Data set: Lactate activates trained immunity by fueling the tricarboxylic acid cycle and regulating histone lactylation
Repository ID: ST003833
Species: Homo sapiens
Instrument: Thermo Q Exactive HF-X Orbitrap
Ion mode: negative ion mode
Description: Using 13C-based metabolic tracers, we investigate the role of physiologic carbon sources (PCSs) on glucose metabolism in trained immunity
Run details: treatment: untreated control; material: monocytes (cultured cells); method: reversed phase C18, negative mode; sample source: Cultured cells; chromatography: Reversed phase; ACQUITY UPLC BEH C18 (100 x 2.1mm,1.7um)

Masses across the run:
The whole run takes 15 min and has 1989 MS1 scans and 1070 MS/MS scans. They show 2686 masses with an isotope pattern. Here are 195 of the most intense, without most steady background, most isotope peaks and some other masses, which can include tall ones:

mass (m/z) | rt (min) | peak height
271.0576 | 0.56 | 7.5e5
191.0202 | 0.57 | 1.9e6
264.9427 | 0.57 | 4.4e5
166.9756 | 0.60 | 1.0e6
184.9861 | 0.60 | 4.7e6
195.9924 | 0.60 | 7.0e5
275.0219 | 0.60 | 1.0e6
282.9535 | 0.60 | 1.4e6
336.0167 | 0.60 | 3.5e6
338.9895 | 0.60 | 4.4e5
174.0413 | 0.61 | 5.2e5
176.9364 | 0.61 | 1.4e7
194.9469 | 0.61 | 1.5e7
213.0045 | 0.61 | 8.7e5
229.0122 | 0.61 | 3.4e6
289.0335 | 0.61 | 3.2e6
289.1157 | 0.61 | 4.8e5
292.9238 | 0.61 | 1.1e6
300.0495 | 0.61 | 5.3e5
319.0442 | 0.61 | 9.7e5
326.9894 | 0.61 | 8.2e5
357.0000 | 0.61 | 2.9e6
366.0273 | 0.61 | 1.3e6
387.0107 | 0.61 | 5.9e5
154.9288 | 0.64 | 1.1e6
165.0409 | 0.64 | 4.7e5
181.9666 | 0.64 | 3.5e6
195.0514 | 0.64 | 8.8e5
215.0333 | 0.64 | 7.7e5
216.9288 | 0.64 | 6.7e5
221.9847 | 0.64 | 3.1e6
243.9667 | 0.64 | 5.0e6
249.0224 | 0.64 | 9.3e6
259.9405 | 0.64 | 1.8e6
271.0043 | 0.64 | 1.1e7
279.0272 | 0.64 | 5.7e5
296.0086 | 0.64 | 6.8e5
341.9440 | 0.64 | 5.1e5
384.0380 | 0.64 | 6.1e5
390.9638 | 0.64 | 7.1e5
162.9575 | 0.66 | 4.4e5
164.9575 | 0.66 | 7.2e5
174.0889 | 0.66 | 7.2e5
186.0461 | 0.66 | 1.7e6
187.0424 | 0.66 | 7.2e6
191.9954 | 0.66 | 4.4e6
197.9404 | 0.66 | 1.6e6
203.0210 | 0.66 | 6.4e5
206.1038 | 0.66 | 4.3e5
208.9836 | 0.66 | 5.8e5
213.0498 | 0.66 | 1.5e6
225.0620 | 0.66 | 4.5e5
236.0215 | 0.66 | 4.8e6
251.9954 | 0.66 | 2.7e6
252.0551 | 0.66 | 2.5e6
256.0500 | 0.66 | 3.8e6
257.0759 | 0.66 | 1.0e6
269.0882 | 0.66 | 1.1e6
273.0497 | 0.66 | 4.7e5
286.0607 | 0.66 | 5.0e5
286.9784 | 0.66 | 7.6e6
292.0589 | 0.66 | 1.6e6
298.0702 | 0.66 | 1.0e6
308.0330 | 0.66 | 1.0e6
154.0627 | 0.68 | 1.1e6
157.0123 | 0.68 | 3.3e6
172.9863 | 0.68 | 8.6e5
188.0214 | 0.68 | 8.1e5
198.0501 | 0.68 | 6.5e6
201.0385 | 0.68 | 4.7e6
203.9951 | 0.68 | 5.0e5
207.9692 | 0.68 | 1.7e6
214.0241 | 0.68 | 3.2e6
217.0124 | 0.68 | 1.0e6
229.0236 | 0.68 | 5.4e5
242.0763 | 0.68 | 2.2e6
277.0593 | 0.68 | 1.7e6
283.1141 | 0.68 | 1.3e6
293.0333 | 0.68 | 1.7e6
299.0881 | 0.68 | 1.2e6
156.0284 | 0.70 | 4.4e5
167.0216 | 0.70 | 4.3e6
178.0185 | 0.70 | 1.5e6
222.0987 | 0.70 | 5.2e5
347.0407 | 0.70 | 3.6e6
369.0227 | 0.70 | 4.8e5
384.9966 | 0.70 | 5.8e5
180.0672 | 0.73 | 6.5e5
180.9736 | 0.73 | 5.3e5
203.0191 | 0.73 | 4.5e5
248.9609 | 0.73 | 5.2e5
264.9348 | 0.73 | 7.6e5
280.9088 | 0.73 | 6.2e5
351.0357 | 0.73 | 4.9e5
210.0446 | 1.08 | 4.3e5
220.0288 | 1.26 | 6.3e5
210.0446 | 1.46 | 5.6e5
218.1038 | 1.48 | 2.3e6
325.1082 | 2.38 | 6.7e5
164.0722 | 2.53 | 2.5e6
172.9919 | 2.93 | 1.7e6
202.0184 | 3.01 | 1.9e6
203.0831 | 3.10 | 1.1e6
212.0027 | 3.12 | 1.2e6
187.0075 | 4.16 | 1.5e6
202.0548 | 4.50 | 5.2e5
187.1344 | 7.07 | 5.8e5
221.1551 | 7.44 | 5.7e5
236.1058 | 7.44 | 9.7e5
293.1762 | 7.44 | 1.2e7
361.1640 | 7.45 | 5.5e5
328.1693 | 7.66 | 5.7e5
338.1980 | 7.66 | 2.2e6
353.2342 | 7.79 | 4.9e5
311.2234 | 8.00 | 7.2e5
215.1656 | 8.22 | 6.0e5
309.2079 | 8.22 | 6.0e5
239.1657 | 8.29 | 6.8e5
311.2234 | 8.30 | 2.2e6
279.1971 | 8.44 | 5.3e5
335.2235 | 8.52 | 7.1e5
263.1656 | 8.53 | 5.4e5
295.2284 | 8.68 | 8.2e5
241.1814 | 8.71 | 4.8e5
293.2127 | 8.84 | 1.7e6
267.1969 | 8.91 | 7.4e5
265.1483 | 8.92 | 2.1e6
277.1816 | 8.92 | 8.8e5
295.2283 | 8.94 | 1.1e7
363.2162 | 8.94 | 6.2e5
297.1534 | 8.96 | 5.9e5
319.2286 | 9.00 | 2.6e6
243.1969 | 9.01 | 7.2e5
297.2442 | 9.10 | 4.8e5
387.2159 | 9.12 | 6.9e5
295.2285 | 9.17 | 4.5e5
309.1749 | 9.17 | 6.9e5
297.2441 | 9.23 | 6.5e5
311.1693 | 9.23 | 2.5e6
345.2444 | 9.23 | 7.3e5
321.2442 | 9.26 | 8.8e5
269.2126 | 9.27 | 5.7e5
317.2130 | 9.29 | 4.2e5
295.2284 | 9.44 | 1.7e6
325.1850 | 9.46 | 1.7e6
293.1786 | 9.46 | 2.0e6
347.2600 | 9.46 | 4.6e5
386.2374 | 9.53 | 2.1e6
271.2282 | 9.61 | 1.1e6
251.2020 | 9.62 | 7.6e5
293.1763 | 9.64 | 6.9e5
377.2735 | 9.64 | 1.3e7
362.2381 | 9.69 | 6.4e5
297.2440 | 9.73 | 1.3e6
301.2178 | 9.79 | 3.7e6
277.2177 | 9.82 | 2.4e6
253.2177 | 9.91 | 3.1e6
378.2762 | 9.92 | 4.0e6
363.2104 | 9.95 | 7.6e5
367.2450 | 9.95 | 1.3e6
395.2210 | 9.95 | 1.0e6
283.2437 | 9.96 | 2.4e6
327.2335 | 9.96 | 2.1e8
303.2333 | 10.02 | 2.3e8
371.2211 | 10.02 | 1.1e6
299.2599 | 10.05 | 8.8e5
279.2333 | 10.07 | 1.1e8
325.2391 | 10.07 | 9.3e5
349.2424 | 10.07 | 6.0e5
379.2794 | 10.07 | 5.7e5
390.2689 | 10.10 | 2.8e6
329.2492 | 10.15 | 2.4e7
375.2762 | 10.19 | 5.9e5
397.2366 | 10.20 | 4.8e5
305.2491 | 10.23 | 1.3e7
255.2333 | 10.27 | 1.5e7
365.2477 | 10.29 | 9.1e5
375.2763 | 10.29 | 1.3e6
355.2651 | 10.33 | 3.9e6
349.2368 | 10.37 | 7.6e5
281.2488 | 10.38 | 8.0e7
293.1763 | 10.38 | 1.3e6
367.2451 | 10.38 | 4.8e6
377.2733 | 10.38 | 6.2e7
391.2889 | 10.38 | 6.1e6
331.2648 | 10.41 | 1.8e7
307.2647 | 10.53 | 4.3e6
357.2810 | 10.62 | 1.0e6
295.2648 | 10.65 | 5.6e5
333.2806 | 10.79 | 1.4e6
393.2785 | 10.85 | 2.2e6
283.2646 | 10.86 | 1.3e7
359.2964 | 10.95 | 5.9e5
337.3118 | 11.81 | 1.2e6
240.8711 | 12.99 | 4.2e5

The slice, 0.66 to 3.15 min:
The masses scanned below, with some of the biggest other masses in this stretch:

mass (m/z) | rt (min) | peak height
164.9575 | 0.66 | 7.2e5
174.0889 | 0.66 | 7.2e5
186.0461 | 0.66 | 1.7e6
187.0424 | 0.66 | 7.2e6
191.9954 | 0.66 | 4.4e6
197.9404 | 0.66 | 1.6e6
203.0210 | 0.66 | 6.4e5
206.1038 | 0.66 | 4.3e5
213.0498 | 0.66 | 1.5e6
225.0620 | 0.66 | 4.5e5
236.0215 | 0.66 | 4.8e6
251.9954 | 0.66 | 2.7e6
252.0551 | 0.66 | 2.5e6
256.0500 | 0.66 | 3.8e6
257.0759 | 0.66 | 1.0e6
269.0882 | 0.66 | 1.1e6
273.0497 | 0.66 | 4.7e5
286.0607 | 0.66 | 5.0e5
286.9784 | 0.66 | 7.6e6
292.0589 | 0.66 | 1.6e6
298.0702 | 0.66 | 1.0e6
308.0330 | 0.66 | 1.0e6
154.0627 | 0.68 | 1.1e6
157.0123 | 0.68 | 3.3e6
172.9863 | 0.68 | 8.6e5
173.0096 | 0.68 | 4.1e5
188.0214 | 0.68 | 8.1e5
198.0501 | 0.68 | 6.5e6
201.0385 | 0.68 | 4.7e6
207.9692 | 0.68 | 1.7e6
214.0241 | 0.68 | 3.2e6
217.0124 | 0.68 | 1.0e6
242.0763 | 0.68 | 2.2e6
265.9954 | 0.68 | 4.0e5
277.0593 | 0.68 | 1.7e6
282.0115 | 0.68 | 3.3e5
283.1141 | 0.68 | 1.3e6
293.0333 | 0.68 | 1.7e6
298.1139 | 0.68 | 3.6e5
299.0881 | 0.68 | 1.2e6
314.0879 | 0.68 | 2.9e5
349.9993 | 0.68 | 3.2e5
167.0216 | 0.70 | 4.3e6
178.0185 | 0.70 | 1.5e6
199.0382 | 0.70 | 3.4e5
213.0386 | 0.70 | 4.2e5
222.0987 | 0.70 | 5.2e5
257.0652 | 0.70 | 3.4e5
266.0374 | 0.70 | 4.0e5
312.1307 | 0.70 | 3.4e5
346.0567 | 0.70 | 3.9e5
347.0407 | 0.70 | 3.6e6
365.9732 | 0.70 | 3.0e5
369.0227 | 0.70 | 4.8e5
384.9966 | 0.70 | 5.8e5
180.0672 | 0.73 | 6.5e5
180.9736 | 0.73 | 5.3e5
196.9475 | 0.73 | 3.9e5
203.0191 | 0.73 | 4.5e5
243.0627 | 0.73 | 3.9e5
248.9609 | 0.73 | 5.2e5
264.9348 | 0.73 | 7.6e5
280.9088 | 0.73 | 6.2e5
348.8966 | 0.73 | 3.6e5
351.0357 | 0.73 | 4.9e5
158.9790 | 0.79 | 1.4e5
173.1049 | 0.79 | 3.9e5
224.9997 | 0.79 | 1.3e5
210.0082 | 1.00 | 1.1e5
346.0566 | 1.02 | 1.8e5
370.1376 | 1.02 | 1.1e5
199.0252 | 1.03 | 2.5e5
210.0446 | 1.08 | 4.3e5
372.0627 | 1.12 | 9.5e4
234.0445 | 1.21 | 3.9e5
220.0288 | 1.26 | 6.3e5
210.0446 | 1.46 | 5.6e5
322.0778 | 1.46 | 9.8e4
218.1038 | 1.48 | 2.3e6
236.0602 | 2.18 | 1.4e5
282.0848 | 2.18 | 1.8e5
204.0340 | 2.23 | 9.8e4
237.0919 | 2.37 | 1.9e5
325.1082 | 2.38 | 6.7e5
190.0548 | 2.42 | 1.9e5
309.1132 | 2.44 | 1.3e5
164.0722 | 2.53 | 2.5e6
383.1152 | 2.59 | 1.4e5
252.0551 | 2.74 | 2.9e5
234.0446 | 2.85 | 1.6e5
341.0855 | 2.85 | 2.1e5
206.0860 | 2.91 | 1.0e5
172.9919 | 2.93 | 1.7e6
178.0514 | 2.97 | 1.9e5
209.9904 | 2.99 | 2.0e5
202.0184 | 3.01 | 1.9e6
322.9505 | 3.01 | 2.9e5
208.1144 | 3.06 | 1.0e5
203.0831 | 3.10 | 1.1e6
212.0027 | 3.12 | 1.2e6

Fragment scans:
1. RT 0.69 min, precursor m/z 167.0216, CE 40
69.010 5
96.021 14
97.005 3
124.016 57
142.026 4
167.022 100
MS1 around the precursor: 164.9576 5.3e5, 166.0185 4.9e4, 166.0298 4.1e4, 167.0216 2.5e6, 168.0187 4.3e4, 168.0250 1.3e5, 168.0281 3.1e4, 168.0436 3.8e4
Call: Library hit: Uric acid; C5H4N4O3; [M-H]-; O=c1[nH]c(=O)[nH]c2[nH]c(=O)[nH]c12. (Organoheterocyclic compounds > Imidazopyrimidines).
Peak formulas, by exact mass: 167.022: precursor; 124.016: C4H2N3O2-; 97.005: C3HN2O2-; 96.021: C3H2N3O-; 69.010: C2HN2O-

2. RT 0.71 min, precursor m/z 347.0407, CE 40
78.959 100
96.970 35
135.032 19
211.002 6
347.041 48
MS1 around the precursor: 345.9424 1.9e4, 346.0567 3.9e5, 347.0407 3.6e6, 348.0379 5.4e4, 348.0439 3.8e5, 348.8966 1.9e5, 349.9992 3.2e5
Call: Neutral formula C10H13N4O8P ([M-H]-); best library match Inosine-5'-monophosphate, SMILES O=c1nc[nH]c2c1ncn2C1OC(COP(=O)(O)O)C(O)C1O. Isomers are not excluded. Class: Nucleosides, nucleotides, and analogues / Purine nucleotides.
Peak formulas, by exact mass: 347.041: precursor; 211.002: C5H8O7P- (*C1OC(COP(=O)(O)O)C(O)C1O); 135.032: C5H3N4O- (*n1cnc2c(=O)nc[nH]c21); 96.970: H2O4P- dihydrogen phosphate; 78.959: O3P- metaphosphate

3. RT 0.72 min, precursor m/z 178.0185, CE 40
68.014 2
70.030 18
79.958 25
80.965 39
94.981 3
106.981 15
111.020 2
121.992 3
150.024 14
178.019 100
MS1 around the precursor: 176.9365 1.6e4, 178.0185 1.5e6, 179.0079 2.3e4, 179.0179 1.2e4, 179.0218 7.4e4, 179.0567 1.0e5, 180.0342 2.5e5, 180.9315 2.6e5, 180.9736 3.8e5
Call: C5H8NO4S-; most likely C5H9NO4S as [M-H]-. No structure assigned. Likely class: Organic sulfonic acids and derivatives.
Peak formulas, by exact mass: 178.019: precursor; 150.024: C4H8NO3S-; 121.992: C2H4NO3S-; 106.981: C2H3O3S-; 94.981: CH3O3S-; 80.965: HO3S-; 70.030: C3H4NO-; 68.014: C3H2NO-
Chance of each structure for C5H9NO4S [M-H]-: O=CC=CNCCS(=O)(=O)O (in silico): 16%; 2-(prop-2-enoylamino)ethanesulfonic acid, C=CC(=O)NCCS(=O)(=O)O: 6%; C=CN(C=O)CCS(=O)(=O)O (in silico): 4%; not listed: 74%

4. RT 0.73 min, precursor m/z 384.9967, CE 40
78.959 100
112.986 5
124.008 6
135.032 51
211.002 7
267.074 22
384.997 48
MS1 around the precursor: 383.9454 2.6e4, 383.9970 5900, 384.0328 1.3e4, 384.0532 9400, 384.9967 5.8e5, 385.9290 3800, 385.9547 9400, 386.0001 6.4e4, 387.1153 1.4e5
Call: Best formula C8H12N4O10P2 as [M-H]-; not identified further.
Peak formulas, by exact mass: 384.997: precursor; 211.002: C5H8O7P-; 135.032: C5H3N4O-; 78.959: O3P-

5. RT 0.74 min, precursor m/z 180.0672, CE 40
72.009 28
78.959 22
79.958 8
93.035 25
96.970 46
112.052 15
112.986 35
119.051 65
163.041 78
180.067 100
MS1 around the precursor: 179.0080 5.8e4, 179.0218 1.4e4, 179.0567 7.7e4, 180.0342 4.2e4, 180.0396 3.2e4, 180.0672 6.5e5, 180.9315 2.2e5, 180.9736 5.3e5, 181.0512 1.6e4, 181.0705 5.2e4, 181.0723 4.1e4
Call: Tentatively Tyrosine, NC(Cc1ccc(O)cc1)C(=O)O (C9H11NO3, [M-H]-). Likely class: Carboxylic acids and derivatives.
Peak formulas, by exact mass: 180.067: precursor; 163.041: C9H7O3-; 119.051: C8H7O-; 93.035: C6H5O-; 72.009: C2H2NO2-
Chance of each structure for C9H11NO3 [M-H]-: Tyrosine, NC(Cc1ccc(O)cc1)C(=O)O: 65%; 2-amino-3-(3-oxocyclohexa-1,5-dien-1-yl)propanoic acid, NC(CC1=CC(=O)CC=C1)C(=O)O: 8%; o-Tyrosine, NC(Cc1ccccc1O)C(=O)O: 3%; not listed: 24%

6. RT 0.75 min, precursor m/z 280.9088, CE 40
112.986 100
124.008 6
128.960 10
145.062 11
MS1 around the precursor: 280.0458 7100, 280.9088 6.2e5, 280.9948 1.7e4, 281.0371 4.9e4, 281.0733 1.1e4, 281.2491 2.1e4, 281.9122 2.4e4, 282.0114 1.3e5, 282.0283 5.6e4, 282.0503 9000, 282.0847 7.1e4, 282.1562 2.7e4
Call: Likely salt cluster ion: C4H2O6F3K2-.

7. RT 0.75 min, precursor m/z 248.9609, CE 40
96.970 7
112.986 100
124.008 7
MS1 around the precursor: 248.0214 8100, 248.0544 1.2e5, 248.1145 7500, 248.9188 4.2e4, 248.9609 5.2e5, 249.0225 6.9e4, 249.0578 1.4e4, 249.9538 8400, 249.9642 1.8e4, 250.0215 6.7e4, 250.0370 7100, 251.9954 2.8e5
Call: Reads as inorganic or metal-containing ion.

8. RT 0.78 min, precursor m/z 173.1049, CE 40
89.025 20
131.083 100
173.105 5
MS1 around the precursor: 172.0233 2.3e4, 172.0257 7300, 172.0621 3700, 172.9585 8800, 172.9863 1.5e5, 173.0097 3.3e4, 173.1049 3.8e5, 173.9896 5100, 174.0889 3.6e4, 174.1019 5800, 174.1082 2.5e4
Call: Arginine, C6H14N4O2, [M-H]-, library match (level 2). SMILES C(N)(CCCNC(=N)N)C(=O)O. Compound class: Organic acids and derivatives > Carboxylic acids and derivatives.
Peak formulas, by exact mass: 173.105: precursor; 131.083: C5H11N2O2-

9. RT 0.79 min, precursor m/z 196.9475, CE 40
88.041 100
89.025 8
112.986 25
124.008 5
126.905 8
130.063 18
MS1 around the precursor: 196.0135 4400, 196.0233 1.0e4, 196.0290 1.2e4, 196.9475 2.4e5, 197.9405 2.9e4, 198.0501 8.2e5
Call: No annotation.

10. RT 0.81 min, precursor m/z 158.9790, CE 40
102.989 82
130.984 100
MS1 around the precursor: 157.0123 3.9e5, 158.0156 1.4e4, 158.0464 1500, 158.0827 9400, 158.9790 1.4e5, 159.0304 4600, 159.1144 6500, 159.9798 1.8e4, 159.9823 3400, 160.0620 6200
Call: Likely magnesium adduct ion: MgC3H3O6-. This scan alone may not settle the call.

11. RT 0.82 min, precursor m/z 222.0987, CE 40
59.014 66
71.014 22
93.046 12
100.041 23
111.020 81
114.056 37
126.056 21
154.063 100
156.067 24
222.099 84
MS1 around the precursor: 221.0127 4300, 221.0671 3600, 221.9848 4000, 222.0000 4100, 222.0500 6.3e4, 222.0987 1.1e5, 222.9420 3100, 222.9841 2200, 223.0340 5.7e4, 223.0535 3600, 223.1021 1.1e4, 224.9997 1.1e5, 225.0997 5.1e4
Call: Ion formula probably C8H16NO6-.

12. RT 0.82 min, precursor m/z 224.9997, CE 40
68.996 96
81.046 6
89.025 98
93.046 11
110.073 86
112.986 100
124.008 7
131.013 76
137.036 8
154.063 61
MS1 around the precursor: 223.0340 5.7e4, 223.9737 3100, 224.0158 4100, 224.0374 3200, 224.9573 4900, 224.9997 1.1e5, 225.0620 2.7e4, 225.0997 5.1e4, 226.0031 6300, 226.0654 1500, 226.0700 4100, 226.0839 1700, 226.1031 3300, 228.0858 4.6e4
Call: Unknown.

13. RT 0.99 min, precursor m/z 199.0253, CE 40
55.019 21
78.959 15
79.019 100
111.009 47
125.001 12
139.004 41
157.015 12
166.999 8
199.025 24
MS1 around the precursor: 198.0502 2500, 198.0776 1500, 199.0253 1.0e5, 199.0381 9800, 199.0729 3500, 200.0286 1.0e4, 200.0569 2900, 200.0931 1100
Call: Ion formula C8H7O6-; adduct and structure open.
Peak formulas, by exact mass: 199.025: precursor; 157.015: C6H5O5-; 111.009: C5H3O3-; 79.019: C5H3O-; 55.019: C3H3O-

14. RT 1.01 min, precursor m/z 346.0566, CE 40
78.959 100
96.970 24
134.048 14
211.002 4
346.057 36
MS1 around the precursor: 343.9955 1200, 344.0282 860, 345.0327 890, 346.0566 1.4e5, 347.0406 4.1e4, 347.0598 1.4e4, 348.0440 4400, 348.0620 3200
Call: adenosine 5'-monophosphate, C10H14N5O7P, [M-H]-, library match (level 2). SMILES Nc1ncnc2c1ncn2C1OC(COP(=O)(O)O)C(O)C1O Alternative with the same formula: 3'-AMP (Nc1ncnc2c1ncn2C1OC(CO)C(OP(=O)(O)O)C1O). Compound class: Nucleosides, nucleotides, and analogues > Purine nucleotides.
Peak formulas, by exact mass: 346.057: precursor; 211.002: C5H8O7P-; 134.048: C5H4N5-; 96.970: H2O4P-; 78.959: O3P-

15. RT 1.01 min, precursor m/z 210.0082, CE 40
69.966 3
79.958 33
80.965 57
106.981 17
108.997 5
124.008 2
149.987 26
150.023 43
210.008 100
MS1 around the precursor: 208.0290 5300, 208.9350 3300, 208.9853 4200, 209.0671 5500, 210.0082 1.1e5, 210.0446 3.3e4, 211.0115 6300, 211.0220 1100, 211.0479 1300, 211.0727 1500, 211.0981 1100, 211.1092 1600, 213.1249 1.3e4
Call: Reads as inorganic or metal-containing ion.

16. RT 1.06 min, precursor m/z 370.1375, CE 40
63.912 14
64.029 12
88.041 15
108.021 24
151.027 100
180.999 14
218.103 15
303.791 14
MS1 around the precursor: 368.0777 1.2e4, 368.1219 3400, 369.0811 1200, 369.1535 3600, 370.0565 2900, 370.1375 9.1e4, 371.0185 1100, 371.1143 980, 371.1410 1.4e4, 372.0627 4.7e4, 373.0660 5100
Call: No annotation.

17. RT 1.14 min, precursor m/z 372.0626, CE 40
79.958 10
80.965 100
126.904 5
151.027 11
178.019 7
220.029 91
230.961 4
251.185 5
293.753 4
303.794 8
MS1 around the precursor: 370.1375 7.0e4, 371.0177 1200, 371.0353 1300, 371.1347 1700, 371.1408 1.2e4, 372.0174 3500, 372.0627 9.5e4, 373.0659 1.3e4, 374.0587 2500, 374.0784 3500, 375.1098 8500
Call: Reads as inorganic or metal-containing ion.

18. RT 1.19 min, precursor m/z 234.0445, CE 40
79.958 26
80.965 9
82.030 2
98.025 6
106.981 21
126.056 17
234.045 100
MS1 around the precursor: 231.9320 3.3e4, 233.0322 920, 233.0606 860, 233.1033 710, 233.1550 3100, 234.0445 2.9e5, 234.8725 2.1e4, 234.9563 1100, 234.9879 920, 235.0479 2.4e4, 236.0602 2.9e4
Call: Ion formula C8H12NO5S-; adduct and structure open.
Peak formulas, by exact mass: 234.045: precursor; 126.056: C6H8NO2-; 106.981: C2H3O3S-; 98.025: C4H4NO2-; 82.030: C4H4NO-; 80.965: HO3S-

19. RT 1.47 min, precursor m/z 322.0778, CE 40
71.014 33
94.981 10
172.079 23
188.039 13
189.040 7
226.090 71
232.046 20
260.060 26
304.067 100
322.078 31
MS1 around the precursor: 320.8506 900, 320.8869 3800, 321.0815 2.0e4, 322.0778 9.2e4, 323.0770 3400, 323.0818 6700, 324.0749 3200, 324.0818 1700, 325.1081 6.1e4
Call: Neutral losses: H2O to 304.067.

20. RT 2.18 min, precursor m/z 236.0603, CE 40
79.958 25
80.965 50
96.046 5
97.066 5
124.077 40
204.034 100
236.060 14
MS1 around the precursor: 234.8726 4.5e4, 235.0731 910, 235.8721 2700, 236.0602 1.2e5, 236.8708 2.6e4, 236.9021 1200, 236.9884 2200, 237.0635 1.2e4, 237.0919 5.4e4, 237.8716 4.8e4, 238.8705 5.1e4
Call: Ion formula C8H14NO5S-; adduct and structure open.
Peak formulas, by exact mass: 236.060: precursor; 204.034: C7H10NO4S-; 124.077: C7H10NO-; 97.066: C6H9O-; 96.046: C5H6NO-; 80.965: HO3S-

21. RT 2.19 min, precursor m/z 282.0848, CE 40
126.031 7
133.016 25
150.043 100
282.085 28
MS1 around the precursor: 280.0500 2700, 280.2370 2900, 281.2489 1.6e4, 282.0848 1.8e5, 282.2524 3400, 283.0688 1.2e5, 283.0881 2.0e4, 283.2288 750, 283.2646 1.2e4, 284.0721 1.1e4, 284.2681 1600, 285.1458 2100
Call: Level 2: Guanosine | C10H13N5O5 | [M-H]- | Nc1nc(=O)c2ncn(C3OC(CO)C(O)C3O)c2[nH]1. Class: Nucleosides, nucleotides, and analogues > Purine nucleosides.
Peak formulas, by exact mass: 282.085: precursor; 150.043: C5H4N5O- (*n1cnc2c(=O)nc(N)[nH]c21); 126.031: C4H4N3O2-

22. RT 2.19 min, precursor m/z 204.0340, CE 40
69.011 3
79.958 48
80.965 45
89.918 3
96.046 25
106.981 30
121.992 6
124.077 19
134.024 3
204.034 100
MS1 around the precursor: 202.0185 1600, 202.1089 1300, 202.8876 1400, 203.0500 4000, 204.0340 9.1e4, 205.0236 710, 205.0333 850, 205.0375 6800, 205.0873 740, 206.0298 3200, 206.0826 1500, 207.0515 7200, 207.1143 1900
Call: Ion formula C7H10NO4S-; adduct and structure open.
Peak formulas, by exact mass: 204.034: precursor; 124.077: C7H10NO-; 121.992: C2H4NO3S-; 106.981: C2H3O3S-; 96.046: C5H6NO-; 80.965: HO3S-

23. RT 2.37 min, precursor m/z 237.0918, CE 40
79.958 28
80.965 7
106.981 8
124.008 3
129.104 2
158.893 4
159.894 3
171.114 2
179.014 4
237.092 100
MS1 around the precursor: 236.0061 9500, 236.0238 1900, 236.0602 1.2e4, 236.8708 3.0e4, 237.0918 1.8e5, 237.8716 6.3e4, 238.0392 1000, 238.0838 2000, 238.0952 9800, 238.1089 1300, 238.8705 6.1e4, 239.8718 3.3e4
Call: C8H17N2O4S-; most likely C8H18N2O4S as [M-H]-. No structure assigned. Likely class: Carboxylic acids and derivatives.
Peak formulas, by exact mass: 237.092: precursor; 179.014: C4H7N2O4S-; 171.114: C8H15N2O2-; 129.104: C6H13N2O-; 124.008: C2H6NO3S-; 106.981: C2H3O3S-; 80.965: HO3S-

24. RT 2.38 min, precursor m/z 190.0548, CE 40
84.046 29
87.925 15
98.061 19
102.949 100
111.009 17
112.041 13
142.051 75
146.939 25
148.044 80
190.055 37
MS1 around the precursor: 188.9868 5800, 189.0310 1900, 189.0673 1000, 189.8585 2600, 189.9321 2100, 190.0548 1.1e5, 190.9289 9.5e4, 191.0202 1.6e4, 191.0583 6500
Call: Best structure, with high confidence: N-acetyl-dl-methionine, CSCCC(NC(C)=O)C(=O)O (C7H13NO3S, [M-H]-). Likely class: Carboxylic acids and derivatives.
Peak formulas, by exact mass: 190.055: precursor; 148.044: C5H10NO2S-; 142.051: C6H8NO3-; 112.041: C5H6NO2-; 111.009: C5H3O3-; 98.061: C5H8NO-; 84.046: C4H6NO-
Chance of each structure for C7H13NO3S [M-H]-: N-acetyl-dl-methionine, CSCCC(NC(C)=O)C(=O)O: 99%; not listed: 1%

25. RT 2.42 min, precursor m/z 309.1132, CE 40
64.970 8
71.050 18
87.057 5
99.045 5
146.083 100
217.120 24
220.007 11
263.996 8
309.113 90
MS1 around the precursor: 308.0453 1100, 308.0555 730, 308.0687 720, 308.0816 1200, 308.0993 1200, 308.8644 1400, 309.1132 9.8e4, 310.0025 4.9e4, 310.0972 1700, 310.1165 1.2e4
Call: C11H21N2O6S-; most likely C11H22N2O6S as [M-H]-. No structure assigned. Likely class: Carboxylic acids and derivatives.
Peak formulas, by exact mass: 309.113: precursor; 217.120: C9H17N2O4-; 146.083: C6H12NO3-; 99.045: C5H7O2-; 87.057: C3H7N2O-; 71.050: C4H7O-; 64.970: HO2S-
Chance of each structure for C11H22N2O6S [M-H]-: CC(C)(CO)C(O)C(=O)NCCC(=O)NCCS(=O)O (in silico): 23%; not listed: 77%

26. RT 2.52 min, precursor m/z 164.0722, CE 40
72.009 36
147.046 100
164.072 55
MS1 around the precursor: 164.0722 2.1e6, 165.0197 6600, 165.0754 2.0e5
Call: Best structure, with high confidence: Phenylalanine, NC(Cc1ccccc1)C(=O)O (C9H11NO2, [M-H]-). Likely class: Carboxylic acids and derivatives.
Peak formulas, by exact mass: 164.072: precursor; 147.046: C9H7O2-; 72.009: C2H2NO2-
Chance of each structure for C9H11NO2 [M-H]-: Phenylalanine, NC(Cc1ccccc1)C(=O)O: 97%; not listed: 3%

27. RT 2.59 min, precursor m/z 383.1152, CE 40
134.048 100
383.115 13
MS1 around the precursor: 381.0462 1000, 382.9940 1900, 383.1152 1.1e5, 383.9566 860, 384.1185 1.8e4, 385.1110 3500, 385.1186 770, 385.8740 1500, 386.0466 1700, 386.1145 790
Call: [M-H]- of S-adenosylhomocysteine (C14H20N6O5S); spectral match. Nc1ncnc2c1ncn2C1OC(CSCCC(N)C(=O)O)C(O)C1O. (5-deoxyribonucleosides).
Peak formulas, by exact mass: 383.115: precursor; 134.048: C5H4N5- deprotonated adenine

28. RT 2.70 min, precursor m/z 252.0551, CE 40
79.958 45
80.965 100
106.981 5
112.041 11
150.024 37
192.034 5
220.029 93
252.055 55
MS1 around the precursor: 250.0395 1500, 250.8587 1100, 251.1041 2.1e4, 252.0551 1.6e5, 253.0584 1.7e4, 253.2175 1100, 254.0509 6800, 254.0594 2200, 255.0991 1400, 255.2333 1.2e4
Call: Ion formula C8H14NO6S-; adduct and structure open. Likely class: Carboxylic acids and derivatives.
Peak formulas, by exact mass: 252.055: precursor; 220.029: C7H10NO5S-; 192.034: C6H10NO4S-; 150.024: C4H8NO3S-; 112.041: C5H6NO2-; 106.981: C2H3O3S-; 80.965: HO3S-

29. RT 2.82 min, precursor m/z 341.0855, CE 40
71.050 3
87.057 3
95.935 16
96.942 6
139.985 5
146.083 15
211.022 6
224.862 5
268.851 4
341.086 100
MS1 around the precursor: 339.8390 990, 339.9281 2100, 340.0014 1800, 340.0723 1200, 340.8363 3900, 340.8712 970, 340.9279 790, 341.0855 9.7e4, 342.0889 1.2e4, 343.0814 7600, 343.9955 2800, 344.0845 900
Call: C11H21N2O6S2-; most likely C11H22N2O6S2 as [M-H]-. No structure assigned. Likely class: Carboxylic acids and derivatives.
Peak formulas, by exact mass: 341.086: precursor; 211.022: C5H11N2O3S2-; 146.083: C6H12NO3-; 139.985: C2H6NO2S2-; 96.942: HO2S2-; 87.057: C3H7N2O-; 71.050: C4H7O-
Chance of each structure for C11H22N2O6S2 [M-H]-: CC(C)(CO)C(O)C(=O)NCCC(=O)NCCS(=O)(=O)S (in silico): 12%; not listed: 88%

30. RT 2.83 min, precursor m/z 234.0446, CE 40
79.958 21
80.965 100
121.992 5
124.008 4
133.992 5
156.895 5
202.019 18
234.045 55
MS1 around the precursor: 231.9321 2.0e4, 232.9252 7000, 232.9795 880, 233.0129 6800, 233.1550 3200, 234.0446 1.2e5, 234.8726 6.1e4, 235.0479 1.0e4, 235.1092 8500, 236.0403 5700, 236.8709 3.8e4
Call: Tentatively O=S(=O)(O)CCNCc1ccc(CO)o1 (C8H13NO5S, [M-H]-).
Peak formulas, by exact mass: 234.045: precursor; 202.019: C7H8NO4S-; 133.992: C3H4NO3S-; 124.008: C2H6NO3S-; 121.992: C2H4NO3S-; 80.965: HO3S-
Chance of each structure for C8H13NO5S [M-H]-: O=S(=O)(O)CCNCc1ccc(CO)o1: 56%; not listed: 44%

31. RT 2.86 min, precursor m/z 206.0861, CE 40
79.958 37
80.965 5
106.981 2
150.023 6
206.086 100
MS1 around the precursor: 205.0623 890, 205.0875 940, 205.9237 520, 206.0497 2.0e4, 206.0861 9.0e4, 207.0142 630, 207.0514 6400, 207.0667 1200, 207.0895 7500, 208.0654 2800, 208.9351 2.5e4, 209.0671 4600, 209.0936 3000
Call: C8H16NO3S-; most likely C8H17NO3S as [M-H]-. No structure assigned. Likely class: Organic sulfonic acids and derivatives.
Peak formulas, by exact mass: 206.086: precursor; 150.023: C4H8NO3S-; 106.981: C2H3O3S-; 80.965: HO3S-
Chance of each structure for C8H17NO3S [M-H]-: CHES, O=S(=O)(O)CCNC1CCCCC1: 18%; C=CCCCN(C)CCS(=O)(=O)O (in silico): 5%; not listed: 77%

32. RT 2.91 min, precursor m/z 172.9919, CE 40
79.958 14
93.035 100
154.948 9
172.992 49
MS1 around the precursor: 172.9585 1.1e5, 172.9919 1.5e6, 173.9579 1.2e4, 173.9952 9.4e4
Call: Best structure, with high confidence: Phenylsulfate, O=S(=O)(O)Oc1ccccc1 (C6H6O4S, [M-H]-).
Peak formulas, by exact mass: 172.992: precursor; 93.035: C6H5O- (*Oc1ccccc1)
Chance of each structure for C6H6O4S [M-H]-: Phenylsulfate, O=S(=O)(O)Oc1ccccc1: 91%; not listed: 9%

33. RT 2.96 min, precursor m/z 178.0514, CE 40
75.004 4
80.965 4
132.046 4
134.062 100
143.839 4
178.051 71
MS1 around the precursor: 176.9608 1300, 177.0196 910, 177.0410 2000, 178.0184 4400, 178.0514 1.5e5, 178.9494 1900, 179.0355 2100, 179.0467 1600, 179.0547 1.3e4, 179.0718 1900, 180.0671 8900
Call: Best structure, with high confidence: Hippuric acid, O=C(O)CNC(=O)c1ccccc1 (C9H9NO3, [M-H]-).
Peak formulas, by exact mass: 178.051: precursor; 134.062: C8H8NO-; 132.046: C8H6NO-
Chance of each structure for C9H9NO3 [M-H]-: Hippuric acid, O=C(O)CNC(=O)c1ccccc1: 93%; not listed: 7%

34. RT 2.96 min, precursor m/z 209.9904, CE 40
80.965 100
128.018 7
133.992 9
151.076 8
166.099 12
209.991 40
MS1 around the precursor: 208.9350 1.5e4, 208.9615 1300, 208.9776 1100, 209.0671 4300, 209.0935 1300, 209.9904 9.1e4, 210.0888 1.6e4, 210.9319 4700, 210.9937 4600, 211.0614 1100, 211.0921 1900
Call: C5H8NO4S2-; most likely C5H9NO4S2 as [M-H]-. No structure assigned.
Peak formulas, by exact mass: 209.991: precursor; 133.992: C3H4NO3S-; 128.018: C5H6NOS-; 80.965: HO3S-

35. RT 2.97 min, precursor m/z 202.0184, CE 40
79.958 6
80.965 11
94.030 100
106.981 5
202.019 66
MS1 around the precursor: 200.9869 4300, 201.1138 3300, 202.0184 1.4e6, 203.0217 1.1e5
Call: C7H8NO4S-; most likely C7H9NO4S as [M-H]-. No structure assigned.
Peak formulas, by exact mass: 202.019: precursor; 106.981: C2H3O3S-; 94.030: C5H4NO-; 80.965: HO3S-

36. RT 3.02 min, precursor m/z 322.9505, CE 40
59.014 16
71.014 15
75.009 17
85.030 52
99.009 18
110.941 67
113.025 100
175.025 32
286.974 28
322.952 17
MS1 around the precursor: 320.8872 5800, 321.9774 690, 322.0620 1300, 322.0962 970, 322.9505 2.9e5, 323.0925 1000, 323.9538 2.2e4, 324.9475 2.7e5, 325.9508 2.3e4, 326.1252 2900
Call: [M-H]- of C8H11Cl3O7; a weak lead is Urochloralic acid, O=C(O)C1OC(OCC(Cl)(Cl)Cl)C(O)C(O)C1O or something close to it. Likely class: Organooxygen compounds.
Peak formulas, by exact mass: 322.952: precursor; 286.974: C8H9Cl2O7-; 175.025: C6H7O6-; 113.025: C5H5O3-; 110.941: C2HCl2O-; 99.009: C4H3O3-; 85.030: C4H5O2-; 75.009: C2H3O3-; 71.014: C3H3O2-; 59.014: C2H3O2-
Chance of each structure for C8H11Cl3O7 [M-H]-: Urochloralic acid, O=C(O)C1OC(OCC(Cl)(Cl)Cl)C(O)C(O)C1O: 33%; O=C(O)C1OC(OC(Cl)(Cl)CCl)C(O)C(O)C1O: 12%; O=C(O)C1OC(OC(Cl)C(Cl)Cl)C(O)C(O)C1O (in silico): 5%; not listed: 50%

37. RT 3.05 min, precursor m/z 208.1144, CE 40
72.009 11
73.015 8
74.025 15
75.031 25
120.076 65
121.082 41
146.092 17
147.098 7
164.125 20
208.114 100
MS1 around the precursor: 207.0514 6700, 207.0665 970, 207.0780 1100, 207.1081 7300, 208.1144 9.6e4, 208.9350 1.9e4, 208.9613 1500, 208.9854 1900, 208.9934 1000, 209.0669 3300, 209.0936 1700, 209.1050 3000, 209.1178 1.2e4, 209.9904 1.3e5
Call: Neutral losses: CO2 to 164.125.

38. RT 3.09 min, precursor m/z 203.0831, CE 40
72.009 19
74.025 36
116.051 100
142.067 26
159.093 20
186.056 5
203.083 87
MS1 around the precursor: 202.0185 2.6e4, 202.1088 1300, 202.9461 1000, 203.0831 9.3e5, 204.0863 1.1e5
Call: C11H12N2O2, seen as [M-H]-. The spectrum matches Tryptophan, NC(Cc1c[nH]c2ccccc12)C(=O)O (MSI level 2). Class: Organoheterocyclic compounds > Indoles and derivatives.
Peak formulas, by exact mass: 203.083: precursor; 186.056: C11H8NO2-; 159.093: C10H11N2-; 142.067: C10H8N-; 116.051: C8H6N- (*c1c[nH]c2ccccc12); 74.025: C2H4NO2- glycinate; 72.009: C2H2NO2-

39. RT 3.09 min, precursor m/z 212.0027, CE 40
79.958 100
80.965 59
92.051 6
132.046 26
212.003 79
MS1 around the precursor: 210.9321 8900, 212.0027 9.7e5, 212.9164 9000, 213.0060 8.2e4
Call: Level 2: Indoxyl sulfate | C8H7NO4S | [M-H]- | O=S(=O)(O)Oc1c[nH]c2ccccc12. Class: Organic acids and derivatives > Organic sulfuric acids and derivatives.
Peak formulas, by exact mass: 212.003: precursor; 132.046: C8H6NO- (*Oc1c[nH]c2ccccc12); 92.051: C6H6N-; 80.965: HO3S-

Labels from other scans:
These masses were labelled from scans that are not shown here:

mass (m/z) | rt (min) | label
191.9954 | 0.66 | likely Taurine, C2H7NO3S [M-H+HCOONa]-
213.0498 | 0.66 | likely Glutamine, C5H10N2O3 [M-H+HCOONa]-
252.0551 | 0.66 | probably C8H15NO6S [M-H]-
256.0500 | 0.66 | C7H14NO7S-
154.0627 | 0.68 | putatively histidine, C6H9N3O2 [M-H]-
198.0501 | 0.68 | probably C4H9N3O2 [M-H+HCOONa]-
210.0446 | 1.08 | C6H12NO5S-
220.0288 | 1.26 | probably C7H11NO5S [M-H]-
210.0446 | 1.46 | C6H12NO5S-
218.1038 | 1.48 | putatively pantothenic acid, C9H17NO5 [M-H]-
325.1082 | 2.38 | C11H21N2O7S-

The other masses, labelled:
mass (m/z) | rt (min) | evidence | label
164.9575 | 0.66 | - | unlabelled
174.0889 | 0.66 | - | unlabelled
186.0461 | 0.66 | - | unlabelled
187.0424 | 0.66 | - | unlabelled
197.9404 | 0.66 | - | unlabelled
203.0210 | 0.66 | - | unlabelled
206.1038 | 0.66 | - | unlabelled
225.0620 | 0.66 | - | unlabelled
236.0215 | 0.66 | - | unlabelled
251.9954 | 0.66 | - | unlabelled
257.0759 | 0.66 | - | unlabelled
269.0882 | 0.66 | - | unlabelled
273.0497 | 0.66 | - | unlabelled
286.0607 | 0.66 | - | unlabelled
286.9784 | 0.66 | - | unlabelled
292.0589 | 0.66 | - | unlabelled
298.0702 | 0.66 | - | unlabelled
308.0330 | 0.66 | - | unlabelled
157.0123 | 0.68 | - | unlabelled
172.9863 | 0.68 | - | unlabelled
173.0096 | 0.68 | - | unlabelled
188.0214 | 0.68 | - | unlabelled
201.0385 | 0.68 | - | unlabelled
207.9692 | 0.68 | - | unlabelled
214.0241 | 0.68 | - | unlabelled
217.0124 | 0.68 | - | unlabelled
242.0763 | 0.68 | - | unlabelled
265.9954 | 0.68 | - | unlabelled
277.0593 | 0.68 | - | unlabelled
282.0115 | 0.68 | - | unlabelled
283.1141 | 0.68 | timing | probably [2M+Na-2H]- of the molecule that gives 198.0501 (C4H9N3O2)
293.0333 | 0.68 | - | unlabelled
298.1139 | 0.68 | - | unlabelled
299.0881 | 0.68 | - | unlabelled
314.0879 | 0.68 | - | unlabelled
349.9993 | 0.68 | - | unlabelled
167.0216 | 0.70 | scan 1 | putatively Uric acid, C5H4N4O3 [M-H]-
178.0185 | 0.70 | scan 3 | probably C5H9NO4S [M-H]-
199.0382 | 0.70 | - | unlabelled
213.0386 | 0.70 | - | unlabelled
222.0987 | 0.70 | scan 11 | tentatively C8H16NO6-
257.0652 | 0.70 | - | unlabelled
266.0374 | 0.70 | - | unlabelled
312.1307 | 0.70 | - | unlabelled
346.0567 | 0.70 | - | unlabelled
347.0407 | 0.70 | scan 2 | putatively Inosine-5'-monophosphate, C10H13N4O8P [M-H]-
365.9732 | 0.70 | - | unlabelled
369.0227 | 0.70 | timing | probably [M+Na-2H]- of the molecule that gives 347.0407 (putatively Inosine-5'-monophosphate)
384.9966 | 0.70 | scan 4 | probably C8H12N4O10P2 [M-H]-
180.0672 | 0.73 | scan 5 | tentatively Tyrosine, C9H11NO3 [M-H]-
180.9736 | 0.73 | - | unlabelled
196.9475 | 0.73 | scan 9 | unlabelled
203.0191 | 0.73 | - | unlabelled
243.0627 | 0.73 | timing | probably [M+NO3]- of the molecule that gives 180.0672 (tentatively Tyrosine)
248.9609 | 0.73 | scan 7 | probably an inorganic or metal-containing ion
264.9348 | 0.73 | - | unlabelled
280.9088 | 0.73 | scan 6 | probably a salt cluster ion
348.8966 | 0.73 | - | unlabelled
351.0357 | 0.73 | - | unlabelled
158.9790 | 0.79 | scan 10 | probably a magnesium adduct ion
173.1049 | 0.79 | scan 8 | putatively Arginine, C6H14N4O2 [M-H]-
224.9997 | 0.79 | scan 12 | unlabelled
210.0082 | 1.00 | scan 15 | probably an inorganic or metal-containing ion
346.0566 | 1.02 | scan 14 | putatively adenosine 5'-monophosphate or an isomer, C10H14N5O7P [M-H]-
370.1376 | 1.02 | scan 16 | unlabelled
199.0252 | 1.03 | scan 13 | C8H7O6-
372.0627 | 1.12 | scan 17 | probably an inorganic or metal-containing ion
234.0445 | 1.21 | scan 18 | C8H12NO5S-
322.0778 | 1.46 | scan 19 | unlabelled
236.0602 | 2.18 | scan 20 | C8H14NO5S-
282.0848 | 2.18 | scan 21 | putatively Guanosine, C10H13N5O5 [M-H]-
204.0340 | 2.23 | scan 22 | C7H10NO4S-
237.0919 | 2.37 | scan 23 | probably C8H18N2O4S [M-H]-
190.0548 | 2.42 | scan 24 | N-acetyl-dl-methionine, C7H13NO3S [M-H]-
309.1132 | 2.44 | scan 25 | probably C11H22N2O6S [M-H]-
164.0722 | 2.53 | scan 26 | Phenylalanine, C9H11NO2 [M-H]-
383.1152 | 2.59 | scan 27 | putatively S-adenosylhomocysteine, C14H20N6O5S [M-H]-
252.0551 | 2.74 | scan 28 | C8H14NO6S-
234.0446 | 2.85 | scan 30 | tentatively O=S(=O)(O)CCNCc1ccc(CO)o1, C8H13NO5S [M-H]-
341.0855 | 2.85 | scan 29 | probably C11H22N2O6S2 [M-H]-
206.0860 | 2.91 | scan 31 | probably C8H17NO3S [M-H]-
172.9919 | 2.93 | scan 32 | Phenylsulfate, C6H6O4S [M-H]-
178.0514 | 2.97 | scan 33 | Hippuric acid, C9H9NO3 [M-H]-
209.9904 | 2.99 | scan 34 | probably C5H9NO4S2 [M-H]-
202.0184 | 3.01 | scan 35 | probably C7H9NO4S [M-H]-
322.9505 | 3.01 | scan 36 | tentatively Urochloralic acid or an isomer, C8H11Cl3O7 [M-H]-
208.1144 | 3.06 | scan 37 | unlabelled
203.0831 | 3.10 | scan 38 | putatively Tryptophan, C11H12N2O2 [M-H]-
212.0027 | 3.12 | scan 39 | putatively Indoxyl sulfate, C8H7NO4S [M-H]-

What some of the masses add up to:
- At 0.68 min, 2 masses probably come from one molecule, C4H9N3O2: 198.0501 [M-H+HCOONa]- and 283.1141 [2M+Na-2H]-.
- At 0.70 min, 2 masses probably come from one molecule, putatively Inosine-5'-monophosphate (C10H13N4O8P): 347.0407 [M-H]- and 369.0227 [M+Na-2H]-.
- At 0.73 min, 2 masses probably come from one molecule, tentatively Tyrosine (C9H11NO3): 180.0672 [M-H]- and 243.0627 [M+NO3]-.